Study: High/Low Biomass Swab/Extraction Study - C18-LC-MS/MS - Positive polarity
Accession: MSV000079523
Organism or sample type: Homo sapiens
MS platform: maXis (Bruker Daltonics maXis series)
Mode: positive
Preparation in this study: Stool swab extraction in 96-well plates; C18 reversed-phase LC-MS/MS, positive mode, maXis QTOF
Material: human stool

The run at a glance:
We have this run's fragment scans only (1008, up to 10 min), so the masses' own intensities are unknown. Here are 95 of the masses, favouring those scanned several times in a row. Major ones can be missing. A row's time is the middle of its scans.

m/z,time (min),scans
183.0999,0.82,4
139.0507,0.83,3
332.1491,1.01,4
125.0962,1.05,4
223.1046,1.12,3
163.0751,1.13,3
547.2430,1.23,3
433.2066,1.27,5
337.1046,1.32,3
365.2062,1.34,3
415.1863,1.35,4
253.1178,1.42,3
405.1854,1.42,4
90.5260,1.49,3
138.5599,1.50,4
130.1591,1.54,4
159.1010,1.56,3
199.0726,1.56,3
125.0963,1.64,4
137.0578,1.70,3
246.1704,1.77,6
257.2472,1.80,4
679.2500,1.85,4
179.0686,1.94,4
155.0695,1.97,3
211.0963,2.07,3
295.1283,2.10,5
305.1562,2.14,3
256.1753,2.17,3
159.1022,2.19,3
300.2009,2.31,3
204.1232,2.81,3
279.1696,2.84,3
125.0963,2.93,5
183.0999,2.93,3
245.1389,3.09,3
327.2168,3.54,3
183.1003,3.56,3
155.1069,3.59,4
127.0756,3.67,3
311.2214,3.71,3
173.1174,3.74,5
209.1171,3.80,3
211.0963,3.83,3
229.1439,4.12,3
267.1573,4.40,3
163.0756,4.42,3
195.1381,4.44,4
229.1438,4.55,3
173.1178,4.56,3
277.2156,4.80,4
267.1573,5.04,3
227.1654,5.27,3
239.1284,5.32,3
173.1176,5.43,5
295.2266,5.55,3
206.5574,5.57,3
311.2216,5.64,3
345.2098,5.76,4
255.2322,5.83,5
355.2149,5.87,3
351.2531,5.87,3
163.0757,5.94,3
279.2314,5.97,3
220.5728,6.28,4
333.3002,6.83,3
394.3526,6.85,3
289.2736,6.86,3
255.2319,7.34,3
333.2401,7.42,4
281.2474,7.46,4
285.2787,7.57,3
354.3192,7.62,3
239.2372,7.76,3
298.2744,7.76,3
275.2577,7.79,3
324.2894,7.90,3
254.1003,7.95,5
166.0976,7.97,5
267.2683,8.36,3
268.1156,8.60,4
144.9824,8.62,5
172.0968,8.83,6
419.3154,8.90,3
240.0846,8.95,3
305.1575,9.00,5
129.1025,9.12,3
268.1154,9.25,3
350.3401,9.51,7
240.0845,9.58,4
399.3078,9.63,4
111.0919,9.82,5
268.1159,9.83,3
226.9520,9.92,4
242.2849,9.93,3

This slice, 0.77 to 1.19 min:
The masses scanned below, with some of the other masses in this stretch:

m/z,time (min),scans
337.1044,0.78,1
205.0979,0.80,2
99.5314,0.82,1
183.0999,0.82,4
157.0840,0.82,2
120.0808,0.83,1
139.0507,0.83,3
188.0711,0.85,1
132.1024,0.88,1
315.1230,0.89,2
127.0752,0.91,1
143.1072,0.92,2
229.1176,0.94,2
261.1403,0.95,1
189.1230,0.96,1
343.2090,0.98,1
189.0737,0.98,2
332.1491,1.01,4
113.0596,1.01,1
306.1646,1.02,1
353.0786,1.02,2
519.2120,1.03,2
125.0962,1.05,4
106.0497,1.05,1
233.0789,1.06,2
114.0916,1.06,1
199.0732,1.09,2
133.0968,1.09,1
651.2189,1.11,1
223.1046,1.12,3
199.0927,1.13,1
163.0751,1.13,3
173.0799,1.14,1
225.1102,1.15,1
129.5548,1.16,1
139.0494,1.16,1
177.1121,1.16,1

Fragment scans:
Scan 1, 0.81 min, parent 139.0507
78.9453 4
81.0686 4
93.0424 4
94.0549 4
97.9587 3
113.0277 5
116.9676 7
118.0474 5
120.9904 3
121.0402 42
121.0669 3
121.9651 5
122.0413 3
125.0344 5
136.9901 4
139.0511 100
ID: Likely formula C6H6N2O2 ([M+H]+, ion C6H7N2O2+).
Peak assignments: m/z 139.0511 precursor; m/z 125.0344 C5H5N2O2+ loss of CH2; m/z 121.0402 C6H5N2O+ loss of H2O
Structure candidates for C6H6N2O2 [M+H]+, most likely first: 0.24 Urocanic acid, O=C(O)C=Cc1cnc[nH]1; 0.05 2-aminonicotinic acid, Nc1ncccc1C(=O)O; 0.04 1-(4-oxidopyrazin-4-ium-2-yl)ethanone, CC(=O)c1c[n+]([O-])ccn1; 0.67 not listed

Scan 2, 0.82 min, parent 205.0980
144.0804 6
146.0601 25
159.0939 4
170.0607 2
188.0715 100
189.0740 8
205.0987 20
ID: Tryptophan, C11H12N2O2, [M+H]+, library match (level 2). SMILES NC(Cc1c[nH]c2ccccc12)C(=O)O Could also be O=C(O)CNCc1c[nH]c2ccccc12.
Peak assignments: m/z 205.0987 precursor; m/z 188.0715 C11H10NO2+ loss of NH3; m/z 170.0607 C11H8NO+ loss of H2O + NH3; m/z 146.0601 C9H8NO+ loss of C2H5NO; m/z 144.0804 C10H10N+ loss of CH3NO2

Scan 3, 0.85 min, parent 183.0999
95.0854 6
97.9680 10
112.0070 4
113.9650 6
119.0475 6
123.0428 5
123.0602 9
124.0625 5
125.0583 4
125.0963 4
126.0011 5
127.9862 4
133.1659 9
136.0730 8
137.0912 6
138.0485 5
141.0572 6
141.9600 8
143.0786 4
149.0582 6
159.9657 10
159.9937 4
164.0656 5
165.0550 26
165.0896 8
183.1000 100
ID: Best ion formula, uncertain: C6H11N6O+. The call may need more than this one scan.

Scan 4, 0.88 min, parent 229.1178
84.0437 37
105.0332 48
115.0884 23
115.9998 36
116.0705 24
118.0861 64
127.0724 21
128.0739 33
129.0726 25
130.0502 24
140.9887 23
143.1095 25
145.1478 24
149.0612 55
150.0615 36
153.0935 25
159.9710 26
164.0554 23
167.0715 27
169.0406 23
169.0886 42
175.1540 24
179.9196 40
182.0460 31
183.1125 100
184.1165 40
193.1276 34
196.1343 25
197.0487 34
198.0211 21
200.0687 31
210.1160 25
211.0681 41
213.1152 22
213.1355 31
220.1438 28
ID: Neutral losses: CH2O2 to 183.1125. Fragments with one fitting formula: 130.0502 C5H8NO3+, 118.0861 C5H12NO2+, 116.0705 C5H10NO2+. Tentative formulas, best first: C10H17N2O4+, score 0.27.

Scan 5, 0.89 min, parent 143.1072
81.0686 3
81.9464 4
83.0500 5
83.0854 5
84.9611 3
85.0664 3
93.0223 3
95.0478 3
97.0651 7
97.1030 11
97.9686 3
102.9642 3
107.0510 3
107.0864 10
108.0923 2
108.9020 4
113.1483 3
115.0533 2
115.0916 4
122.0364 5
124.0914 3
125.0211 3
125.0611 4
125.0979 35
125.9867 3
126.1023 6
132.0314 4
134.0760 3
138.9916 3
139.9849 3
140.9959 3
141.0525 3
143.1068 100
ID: Ion formula C8H15O2+; adduct and structure open.

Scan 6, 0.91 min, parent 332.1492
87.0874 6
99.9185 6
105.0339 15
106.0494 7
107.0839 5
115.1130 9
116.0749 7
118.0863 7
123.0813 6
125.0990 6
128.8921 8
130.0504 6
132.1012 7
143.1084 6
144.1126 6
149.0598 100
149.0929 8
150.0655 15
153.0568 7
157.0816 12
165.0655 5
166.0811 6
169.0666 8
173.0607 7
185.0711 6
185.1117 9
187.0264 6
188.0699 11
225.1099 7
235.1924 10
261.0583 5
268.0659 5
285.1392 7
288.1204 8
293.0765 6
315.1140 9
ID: Best ion formula, uncertain: C18H22NO5+.
Peak assignments: m/z 188.0699 C11H10NO2+; m/z 173.0607 C11H9O2+; m/z 149.0598 C9H9O2+; m/z 132.1012 C6H14NO2+; m/z 130.0504 C5H8NO3+; m/z 123.0813 C8H11O+; m/z 118.0863 C5H12NO2+; m/z 115.1130 C7H15O+; m/z 106.0494 C3H8NO3+; m/z 105.0339 C7H5O+
Structure candidates for C18H18O5 [M+NH4]+, most likely first: 0.13 Diethylene glycol dibenzoate, O=C(OCCOCCOC(=O)c1ccccc1)c1ccccc1; 0.87 not listed

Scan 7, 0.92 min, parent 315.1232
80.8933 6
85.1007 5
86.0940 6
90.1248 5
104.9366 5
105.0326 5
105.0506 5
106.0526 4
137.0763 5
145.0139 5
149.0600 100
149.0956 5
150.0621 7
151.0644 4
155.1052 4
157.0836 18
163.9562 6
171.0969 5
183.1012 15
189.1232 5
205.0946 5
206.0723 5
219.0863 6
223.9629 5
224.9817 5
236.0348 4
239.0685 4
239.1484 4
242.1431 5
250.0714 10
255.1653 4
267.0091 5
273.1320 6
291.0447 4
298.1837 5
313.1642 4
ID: Best ion formula, uncertain: C18H19O5+.
Peak assignments: m/z 239.0685 C15H11O3+ loss of C3H8O2; m/z 183.1012 C10H15O3+; m/z 149.0956 C10H13O+; m/z 149.0600 C9H9O2+; m/z 145.0139 C5H5O5+; m/z 105.0326 C7H5O+; m/z 85.1007 C6H13+
Structure candidates for C18H18O5 [M+H]+, most likely first: 0.43 Diethylene glycol dibenzoate, O=C(OCCOCCOC(=O)c1ccccc1)c1ccccc1; 0.57 not listed

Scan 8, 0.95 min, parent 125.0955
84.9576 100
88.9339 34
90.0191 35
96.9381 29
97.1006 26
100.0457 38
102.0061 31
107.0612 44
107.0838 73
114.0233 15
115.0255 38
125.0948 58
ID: Best ion formula, uncertain: C8H13O+. This scan alone may not settle the call. Some main peaks are unassigned, so the spectrum may be mixed.

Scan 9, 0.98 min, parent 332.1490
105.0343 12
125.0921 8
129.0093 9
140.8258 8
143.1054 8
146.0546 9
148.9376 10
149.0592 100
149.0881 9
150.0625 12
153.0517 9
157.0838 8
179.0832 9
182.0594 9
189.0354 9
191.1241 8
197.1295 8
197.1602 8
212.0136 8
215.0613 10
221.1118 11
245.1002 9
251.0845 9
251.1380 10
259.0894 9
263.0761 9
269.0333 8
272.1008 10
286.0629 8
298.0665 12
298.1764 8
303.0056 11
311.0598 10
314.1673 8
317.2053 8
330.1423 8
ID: Best ion formula, uncertain: C18H22NO5+.
Peak assignments: m/z 182.0594 C12H8NO+; m/z 149.0592 C9H9O2+; m/z 143.1054 C8H15O2+; m/z 105.0343 C7H5O+

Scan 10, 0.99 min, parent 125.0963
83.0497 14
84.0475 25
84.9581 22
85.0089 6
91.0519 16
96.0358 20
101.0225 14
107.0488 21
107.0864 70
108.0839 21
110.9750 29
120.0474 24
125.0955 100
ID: Ion formula C8H13O+; adduct and structure open.

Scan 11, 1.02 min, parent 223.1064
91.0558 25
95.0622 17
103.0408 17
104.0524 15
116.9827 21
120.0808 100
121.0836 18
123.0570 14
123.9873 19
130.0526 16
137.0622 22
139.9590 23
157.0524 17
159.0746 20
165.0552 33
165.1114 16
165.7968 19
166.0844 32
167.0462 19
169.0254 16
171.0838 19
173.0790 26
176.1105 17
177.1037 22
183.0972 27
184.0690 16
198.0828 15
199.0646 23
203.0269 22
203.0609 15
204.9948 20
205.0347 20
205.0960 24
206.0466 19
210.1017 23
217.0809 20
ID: Best ion formula, uncertain: C11H15N2O3+. This scan alone may not settle the call. Some main peaks are unassigned, so the spectrum may be mixed.

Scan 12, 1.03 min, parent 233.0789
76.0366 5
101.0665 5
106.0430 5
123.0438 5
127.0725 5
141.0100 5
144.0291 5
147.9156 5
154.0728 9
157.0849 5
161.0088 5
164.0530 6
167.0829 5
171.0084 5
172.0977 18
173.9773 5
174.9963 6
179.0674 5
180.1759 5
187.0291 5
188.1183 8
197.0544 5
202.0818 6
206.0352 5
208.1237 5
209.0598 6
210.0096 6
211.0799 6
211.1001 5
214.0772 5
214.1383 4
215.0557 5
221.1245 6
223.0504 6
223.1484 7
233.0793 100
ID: Best ion formula, uncertain: C11H14NaO4+. This ion alone may not settle the call.

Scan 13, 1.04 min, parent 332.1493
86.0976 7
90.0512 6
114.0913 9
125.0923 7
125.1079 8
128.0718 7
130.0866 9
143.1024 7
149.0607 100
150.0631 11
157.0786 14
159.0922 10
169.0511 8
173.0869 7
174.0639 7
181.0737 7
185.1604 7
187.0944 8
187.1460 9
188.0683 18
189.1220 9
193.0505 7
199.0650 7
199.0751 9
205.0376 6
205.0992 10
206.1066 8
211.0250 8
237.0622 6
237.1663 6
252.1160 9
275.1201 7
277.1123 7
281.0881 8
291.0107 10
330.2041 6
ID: Best ion formula, uncertain: C18H22NO5+.
Peak assignments: m/z 199.0751 C13H11O2+; m/z 193.0505 C10H9O4+; m/z 169.0511 C8H9O4+; m/z 149.0607 C9H9O2+; m/z 130.0866 C6H12NO2+; m/z 128.0718 C6H10NO2+; m/z 114.0913 C6H12NO+; m/z 86.0976 C5H12N+

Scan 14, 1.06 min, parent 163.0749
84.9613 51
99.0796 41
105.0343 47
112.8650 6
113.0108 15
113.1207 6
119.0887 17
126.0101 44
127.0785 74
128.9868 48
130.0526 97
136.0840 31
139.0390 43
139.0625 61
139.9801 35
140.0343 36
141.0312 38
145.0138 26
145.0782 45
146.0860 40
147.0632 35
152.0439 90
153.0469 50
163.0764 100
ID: Best ion formula, uncertain: C10H11O2+. This scan alone may not settle the call. Some main peaks are unassigned, so the spectrum may be mixed.

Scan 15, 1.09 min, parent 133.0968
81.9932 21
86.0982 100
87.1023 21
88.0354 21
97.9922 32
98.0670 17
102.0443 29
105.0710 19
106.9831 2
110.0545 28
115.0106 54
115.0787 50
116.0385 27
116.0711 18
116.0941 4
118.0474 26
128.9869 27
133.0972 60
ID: Neutral losses: NH3 to 116.0711. Fragments with one fitting formula: 116.0711 C5H10NO2+.

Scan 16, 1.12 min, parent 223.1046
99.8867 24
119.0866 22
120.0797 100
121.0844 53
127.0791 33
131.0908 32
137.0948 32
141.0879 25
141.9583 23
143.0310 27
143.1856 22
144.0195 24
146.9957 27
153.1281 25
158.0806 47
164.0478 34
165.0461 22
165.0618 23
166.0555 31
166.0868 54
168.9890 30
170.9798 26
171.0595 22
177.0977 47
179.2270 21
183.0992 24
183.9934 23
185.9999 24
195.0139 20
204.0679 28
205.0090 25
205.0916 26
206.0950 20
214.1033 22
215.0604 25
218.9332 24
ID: Neutral losses: CH2O2 to 177.0977.

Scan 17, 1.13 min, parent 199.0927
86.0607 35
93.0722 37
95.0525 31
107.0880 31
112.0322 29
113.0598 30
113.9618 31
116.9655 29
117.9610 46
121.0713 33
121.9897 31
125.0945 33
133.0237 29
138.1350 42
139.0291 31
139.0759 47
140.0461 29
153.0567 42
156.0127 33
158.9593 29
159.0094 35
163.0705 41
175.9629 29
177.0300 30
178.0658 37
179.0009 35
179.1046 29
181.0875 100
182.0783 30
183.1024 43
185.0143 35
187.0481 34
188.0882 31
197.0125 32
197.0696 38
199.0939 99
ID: Best ion formula, uncertain: C8H16NaO4+. This ion alone may not settle the call. Some main peaks are unassigned, so the spectrum may be mixed.

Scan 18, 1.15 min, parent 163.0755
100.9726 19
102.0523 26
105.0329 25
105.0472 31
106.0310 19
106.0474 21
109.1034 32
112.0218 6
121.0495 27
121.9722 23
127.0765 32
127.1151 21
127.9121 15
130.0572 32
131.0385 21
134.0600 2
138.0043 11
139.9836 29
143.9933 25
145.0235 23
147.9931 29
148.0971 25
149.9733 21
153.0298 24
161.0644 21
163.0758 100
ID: Best ion formula, uncertain: C10H11O2+. This scan alone may not settle the call. Some main peaks are unassigned, so the spectrum may be mixed.

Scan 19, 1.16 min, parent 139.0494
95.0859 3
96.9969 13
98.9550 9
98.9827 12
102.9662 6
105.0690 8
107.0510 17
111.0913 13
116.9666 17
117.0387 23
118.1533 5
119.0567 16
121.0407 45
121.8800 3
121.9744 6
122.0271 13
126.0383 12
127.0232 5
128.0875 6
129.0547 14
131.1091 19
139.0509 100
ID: Best ion formula, uncertain: C6H7N2O2+. This scan alone may not settle the call.

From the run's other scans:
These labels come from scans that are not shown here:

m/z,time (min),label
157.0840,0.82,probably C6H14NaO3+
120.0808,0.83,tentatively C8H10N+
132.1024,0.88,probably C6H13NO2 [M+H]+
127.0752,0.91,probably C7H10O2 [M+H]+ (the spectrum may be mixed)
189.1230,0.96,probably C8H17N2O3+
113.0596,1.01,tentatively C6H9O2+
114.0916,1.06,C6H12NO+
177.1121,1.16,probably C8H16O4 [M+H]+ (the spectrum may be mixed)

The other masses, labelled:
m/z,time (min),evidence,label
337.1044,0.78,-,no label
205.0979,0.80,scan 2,"putatively Tryptophan or an isomer, C11H12N2O2 [M+H]+"
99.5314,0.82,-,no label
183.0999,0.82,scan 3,tentatively C6H11N6O+
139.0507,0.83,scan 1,probably C6H6N2O2 [M+H]+
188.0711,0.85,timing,probably [M+H-NH3]+ of the molecule that gives 205.0979 (putatively Tryptophan or an isomer)
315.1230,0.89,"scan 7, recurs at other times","tentatively C18H19O5+ (perhaps background, or a peak's tail)"
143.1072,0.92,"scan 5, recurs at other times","probably C8H15O2+ (perhaps background, or a peak's tail)"
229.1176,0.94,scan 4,no label
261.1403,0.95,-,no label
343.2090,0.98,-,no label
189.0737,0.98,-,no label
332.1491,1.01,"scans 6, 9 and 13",tentatively C18H22NO5+
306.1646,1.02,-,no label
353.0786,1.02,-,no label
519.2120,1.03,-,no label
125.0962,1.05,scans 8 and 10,tentatively C8H13O+ (the spectrum may be mixed)
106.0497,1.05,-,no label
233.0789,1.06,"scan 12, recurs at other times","tentatively C11H14NaO4+ (perhaps background, or a peak's tail)"
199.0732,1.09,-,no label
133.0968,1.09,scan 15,no label
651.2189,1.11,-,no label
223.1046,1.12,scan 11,tentatively C11H15N2O3+ (the spectrum may be mixed)
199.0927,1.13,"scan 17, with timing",probably [M+Na]+ of the molecule that gives 177.1121 (C8H16O4)
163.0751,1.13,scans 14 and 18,tentatively C10H11O2+ (the spectrum may be mixed)
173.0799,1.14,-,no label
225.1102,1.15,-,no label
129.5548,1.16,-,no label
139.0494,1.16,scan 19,tentatively C6H7N2O2+

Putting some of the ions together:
- At 0.80 min, 2 masses probably come from one molecule, putatively Tryptophan or an isomer (C11H12N2O2): 205.0979 [M+H]+ and 188.0711 [M+H-NH3]+.
- At 1.16 min, 2 masses probably come from one molecule, C8H16O4: 177.1121 [M+H]+ and 199.0927 [M+Na]+.